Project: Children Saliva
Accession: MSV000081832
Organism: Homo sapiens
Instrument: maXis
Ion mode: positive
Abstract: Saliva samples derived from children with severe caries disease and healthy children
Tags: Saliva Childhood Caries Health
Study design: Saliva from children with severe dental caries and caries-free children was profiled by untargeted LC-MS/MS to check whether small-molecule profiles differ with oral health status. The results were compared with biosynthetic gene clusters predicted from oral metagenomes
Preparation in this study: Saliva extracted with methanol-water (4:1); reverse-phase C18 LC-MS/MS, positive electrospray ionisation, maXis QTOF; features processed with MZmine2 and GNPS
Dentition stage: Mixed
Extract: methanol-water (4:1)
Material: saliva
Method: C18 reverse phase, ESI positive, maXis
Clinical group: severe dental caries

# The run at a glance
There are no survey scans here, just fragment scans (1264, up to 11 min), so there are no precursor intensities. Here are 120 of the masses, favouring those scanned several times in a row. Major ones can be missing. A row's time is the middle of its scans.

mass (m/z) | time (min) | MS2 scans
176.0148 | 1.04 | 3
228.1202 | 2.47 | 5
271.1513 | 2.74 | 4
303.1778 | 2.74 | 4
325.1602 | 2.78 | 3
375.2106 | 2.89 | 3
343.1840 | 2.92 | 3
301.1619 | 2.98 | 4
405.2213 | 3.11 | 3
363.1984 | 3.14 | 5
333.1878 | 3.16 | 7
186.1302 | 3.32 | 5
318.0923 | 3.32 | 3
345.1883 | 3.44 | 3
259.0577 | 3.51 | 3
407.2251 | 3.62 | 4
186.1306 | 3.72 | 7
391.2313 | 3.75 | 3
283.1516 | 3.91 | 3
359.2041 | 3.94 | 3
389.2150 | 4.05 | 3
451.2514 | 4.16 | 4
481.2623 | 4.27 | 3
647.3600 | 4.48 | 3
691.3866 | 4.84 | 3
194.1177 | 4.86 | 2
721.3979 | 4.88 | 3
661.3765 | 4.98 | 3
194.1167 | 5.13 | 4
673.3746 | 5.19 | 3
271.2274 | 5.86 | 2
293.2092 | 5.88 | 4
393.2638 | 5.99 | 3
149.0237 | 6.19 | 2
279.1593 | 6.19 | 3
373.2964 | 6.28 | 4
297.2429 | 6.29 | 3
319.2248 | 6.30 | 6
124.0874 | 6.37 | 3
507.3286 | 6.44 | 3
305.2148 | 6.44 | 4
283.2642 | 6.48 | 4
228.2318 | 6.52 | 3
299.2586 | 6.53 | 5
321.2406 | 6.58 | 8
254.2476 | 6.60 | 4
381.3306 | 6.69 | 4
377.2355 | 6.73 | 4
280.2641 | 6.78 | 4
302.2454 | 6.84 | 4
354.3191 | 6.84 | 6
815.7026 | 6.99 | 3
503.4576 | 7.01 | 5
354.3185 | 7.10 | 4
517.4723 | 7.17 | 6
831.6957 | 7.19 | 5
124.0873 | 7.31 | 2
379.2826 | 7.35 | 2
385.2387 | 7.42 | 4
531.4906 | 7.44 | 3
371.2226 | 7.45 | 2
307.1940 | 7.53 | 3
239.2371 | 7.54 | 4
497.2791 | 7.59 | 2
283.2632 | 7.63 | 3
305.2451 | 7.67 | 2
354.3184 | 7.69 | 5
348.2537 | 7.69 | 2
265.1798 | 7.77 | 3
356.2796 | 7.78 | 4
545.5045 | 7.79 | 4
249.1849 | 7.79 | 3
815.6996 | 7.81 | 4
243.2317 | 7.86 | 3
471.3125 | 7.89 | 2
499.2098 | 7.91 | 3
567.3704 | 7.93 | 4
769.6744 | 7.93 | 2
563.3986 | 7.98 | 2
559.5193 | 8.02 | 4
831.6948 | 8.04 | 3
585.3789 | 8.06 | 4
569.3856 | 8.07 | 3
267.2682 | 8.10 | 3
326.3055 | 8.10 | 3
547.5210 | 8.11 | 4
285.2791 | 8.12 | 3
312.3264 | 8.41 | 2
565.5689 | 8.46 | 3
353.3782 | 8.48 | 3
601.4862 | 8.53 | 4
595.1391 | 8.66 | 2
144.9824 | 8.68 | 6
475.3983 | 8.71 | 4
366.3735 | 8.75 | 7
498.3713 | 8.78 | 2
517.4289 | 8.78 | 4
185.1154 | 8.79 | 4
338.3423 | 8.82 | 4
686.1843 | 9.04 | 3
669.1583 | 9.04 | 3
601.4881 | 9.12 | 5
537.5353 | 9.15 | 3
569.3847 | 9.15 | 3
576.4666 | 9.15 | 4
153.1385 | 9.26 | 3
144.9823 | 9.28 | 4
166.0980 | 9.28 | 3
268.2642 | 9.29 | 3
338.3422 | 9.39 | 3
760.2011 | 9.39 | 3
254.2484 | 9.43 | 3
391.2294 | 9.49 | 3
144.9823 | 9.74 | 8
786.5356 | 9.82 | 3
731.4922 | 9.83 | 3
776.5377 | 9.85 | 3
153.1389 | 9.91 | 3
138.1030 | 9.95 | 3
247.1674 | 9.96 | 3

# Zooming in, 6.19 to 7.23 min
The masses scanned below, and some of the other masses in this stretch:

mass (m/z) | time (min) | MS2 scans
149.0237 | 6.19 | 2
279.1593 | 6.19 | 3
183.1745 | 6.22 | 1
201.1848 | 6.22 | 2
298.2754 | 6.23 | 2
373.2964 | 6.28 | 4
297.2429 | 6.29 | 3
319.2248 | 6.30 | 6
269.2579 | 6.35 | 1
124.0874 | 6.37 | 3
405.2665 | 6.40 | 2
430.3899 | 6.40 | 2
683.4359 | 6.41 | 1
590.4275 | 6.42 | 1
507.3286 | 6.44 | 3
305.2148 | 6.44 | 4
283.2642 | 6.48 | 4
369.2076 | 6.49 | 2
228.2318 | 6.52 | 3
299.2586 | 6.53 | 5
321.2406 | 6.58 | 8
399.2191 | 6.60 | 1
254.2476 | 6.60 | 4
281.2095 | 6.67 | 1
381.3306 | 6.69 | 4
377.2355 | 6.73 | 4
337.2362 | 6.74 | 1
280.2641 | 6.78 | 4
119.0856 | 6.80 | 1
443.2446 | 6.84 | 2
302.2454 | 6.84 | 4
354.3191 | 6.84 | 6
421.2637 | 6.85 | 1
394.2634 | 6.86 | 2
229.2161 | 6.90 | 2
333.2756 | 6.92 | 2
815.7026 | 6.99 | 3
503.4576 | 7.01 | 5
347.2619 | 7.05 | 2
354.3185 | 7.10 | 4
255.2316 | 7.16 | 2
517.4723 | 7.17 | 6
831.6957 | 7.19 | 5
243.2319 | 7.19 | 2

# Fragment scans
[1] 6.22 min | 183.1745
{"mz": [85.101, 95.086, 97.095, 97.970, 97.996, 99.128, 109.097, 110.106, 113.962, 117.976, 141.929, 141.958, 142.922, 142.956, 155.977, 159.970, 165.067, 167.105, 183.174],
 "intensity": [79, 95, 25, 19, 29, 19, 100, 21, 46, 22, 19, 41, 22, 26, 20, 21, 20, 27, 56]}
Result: Likely formula C12H22O ([M+H]+, ion C12H23O+). Some main peaks are unassigned, so the spectrum may be mixed.

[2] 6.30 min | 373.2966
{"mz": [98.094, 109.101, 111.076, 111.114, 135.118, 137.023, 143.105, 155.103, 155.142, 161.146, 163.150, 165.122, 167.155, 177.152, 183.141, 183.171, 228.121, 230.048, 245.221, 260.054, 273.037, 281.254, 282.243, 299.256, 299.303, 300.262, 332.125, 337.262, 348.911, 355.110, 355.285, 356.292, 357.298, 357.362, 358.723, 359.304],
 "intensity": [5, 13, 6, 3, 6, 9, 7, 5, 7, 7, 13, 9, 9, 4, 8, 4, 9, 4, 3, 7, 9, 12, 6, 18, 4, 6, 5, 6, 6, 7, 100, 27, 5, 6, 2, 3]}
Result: Best ion formula, uncertain: C21H41O5+.
Assigned peaks: 355.285 C21H39O4+ (H2O lost); 155.142 C10H19O+; 109.101 C8H13+

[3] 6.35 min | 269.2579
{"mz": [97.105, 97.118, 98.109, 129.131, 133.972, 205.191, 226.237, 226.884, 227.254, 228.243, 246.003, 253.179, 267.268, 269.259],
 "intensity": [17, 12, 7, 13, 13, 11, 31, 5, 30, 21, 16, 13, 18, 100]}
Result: Best ion formula, uncertain: C16H33N2O+. A better scan would help confirm this.

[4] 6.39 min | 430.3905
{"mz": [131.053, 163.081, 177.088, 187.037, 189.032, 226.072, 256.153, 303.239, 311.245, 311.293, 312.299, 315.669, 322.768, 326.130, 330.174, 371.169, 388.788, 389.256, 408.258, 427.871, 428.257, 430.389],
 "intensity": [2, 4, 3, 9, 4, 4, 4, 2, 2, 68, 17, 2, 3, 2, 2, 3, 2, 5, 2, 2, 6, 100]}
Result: Best ion formula, uncertain: C25H52NO4+.
Assigned peaks: 430.389 C25H52NO4+ precursor; 311.293 C20H39O2+

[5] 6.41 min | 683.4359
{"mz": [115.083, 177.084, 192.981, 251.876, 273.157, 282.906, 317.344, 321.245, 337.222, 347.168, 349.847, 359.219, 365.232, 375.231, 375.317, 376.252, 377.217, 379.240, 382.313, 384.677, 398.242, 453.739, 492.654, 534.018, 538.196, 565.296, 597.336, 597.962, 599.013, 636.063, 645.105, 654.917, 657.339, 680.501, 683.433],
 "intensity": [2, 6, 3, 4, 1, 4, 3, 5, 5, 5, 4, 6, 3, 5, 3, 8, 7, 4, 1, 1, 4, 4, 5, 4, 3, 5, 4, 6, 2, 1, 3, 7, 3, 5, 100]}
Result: Best ion formula, uncertain: C35H64NaO11+. This ion alone may not settle the call.

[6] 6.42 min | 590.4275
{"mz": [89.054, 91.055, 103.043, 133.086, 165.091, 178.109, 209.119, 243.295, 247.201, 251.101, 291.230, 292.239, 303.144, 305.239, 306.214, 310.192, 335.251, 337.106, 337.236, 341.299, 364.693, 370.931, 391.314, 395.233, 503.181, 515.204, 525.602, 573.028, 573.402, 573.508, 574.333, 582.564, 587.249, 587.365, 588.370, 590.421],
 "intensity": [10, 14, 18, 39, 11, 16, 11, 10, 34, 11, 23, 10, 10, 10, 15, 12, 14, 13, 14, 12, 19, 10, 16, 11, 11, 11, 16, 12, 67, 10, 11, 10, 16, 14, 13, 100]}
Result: Best ion formula, uncertain: C31H60NO9+. A better scan would help confirm this.

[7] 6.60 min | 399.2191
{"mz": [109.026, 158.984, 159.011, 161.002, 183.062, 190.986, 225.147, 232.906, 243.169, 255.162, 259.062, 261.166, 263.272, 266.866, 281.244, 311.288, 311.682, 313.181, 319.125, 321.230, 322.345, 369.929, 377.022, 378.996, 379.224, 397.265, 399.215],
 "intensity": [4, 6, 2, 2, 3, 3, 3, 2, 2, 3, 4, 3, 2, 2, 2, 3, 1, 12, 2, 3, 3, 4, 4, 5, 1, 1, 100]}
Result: Best ion formula, uncertain: C24H31O5+. A better scan would help confirm this.

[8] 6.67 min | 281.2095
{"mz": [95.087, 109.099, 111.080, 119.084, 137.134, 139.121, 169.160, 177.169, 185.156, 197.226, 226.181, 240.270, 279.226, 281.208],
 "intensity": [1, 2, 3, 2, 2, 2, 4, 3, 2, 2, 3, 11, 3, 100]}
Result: Best ion formula, uncertain: C15H30NaO3+. This ion alone may not settle the call.

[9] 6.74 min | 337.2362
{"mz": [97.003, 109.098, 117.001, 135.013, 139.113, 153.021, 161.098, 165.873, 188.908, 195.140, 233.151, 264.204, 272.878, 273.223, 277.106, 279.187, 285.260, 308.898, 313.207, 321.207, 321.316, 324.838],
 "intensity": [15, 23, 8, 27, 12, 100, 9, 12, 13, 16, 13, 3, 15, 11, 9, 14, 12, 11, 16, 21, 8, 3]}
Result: Best ion formula, uncertain: C18H34NaO4+. A better scan would help confirm this. Some main peaks are unassigned, so the spectrum may be mixed.

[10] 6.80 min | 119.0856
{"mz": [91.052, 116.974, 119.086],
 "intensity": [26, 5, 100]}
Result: The ion is C9H11+. A better scan would help confirm this.

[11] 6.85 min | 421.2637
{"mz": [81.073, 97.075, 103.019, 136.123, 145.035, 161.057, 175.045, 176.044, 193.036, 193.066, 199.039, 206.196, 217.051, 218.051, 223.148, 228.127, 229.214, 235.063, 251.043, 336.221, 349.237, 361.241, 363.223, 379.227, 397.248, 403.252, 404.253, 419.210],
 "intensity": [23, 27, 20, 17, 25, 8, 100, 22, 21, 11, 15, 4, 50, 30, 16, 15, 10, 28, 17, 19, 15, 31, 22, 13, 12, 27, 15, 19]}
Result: Neutral losses: H2O to 403.252, C2H4O2 to 361.241.

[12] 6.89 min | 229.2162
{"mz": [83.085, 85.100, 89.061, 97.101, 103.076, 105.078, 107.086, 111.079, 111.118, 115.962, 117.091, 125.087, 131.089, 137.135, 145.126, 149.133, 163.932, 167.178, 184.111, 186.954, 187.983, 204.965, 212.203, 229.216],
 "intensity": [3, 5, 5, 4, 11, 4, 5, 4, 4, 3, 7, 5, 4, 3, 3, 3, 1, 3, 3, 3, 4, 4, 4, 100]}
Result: The ion is C14H29O2+.

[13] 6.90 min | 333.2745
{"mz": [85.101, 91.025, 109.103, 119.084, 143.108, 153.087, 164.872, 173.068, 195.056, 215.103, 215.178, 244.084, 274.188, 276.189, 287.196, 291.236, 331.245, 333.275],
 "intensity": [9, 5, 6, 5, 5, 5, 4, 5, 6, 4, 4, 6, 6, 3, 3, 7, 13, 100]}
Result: By mass alone: 143.108 C8H15O2+, 85.101 C6H13+.

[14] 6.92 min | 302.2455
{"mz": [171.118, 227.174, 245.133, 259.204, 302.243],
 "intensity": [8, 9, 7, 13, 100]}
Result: Best ion formula, uncertain: C18H33NNaO+. This ion alone may not settle the call.

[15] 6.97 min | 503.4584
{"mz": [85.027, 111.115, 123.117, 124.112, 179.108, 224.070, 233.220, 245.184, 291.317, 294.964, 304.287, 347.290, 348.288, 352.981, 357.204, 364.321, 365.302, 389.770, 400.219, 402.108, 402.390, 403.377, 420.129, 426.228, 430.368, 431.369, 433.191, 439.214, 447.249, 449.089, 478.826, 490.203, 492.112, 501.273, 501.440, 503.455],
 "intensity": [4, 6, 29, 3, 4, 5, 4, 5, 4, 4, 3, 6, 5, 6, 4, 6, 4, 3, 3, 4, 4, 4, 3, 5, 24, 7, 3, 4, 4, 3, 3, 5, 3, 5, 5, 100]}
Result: By mass alone: 124.112 C8H14N+, 123.117 C9H15+.

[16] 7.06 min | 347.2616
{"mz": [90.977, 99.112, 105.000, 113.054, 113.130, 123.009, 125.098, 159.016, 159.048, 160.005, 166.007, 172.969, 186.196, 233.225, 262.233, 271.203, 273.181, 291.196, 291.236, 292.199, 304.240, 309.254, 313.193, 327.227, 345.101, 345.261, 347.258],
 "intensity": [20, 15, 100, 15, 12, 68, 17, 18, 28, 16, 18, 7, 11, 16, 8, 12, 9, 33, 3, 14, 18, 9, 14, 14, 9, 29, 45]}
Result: Best ion formula, uncertain: C19H39O3S+. A better scan would help confirm this. Some main peaks are unassigned, so the spectrum may be mixed.

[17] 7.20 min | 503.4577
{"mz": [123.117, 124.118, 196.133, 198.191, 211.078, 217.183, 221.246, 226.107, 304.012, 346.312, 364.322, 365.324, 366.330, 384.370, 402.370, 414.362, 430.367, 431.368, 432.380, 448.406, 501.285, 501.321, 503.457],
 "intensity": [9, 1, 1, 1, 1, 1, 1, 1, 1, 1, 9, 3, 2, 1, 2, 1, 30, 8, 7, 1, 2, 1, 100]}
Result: Ranked ion formulas (unconfirmed): C32H59N2O2+, score 0.52. The first would be C32H58N2O2 as [M+H]+. If C32H59N2O2+: fragment formulas: 430.367 C28H48NO2+, 402.370 C27H48NO+, 364.322 C23H42NO2+, 123.117 C9H15+.

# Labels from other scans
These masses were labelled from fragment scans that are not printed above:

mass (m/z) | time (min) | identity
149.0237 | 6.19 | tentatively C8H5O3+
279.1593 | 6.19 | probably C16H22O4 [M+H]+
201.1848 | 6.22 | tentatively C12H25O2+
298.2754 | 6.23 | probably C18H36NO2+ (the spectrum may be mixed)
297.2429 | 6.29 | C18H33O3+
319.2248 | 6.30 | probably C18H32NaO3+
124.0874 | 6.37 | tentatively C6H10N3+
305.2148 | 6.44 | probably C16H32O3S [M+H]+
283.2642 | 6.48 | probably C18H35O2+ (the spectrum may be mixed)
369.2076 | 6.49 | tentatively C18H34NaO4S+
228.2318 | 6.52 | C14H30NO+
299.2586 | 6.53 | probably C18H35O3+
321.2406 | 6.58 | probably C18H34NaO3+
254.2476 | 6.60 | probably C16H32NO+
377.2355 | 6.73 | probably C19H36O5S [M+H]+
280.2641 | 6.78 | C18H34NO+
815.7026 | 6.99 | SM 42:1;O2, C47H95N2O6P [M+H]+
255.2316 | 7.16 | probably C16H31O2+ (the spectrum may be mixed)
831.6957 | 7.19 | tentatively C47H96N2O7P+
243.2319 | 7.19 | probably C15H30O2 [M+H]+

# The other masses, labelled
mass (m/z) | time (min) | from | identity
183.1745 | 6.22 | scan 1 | probably C12H22O [M+H]+ (the spectrum may be mixed)
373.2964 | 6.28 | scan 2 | tentatively C21H41O5+
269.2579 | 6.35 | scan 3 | tentatively C16H33N2O+
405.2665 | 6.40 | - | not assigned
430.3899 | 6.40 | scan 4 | tentatively C25H52NO4+
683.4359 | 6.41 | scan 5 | tentatively C35H64NaO11+
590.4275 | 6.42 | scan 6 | tentatively C31H60NO9+
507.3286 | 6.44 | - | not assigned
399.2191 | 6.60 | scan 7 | tentatively C24H31O5+
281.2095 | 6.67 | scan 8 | tentatively C15H30NaO3+
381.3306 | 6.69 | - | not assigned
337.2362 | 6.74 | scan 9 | tentatively C18H34NaO4+ (the spectrum may be mixed)
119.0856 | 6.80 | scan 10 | probably C9H11+
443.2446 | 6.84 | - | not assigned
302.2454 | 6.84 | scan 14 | tentatively C18H33NNaO+
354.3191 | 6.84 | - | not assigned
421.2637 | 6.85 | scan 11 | not assigned
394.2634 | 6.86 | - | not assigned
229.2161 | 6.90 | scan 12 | probably C14H29O2+
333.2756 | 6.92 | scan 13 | not assigned
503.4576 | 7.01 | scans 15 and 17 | not assigned
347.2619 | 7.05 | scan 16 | tentatively C19H39O3S+ (the spectrum may be mixed)
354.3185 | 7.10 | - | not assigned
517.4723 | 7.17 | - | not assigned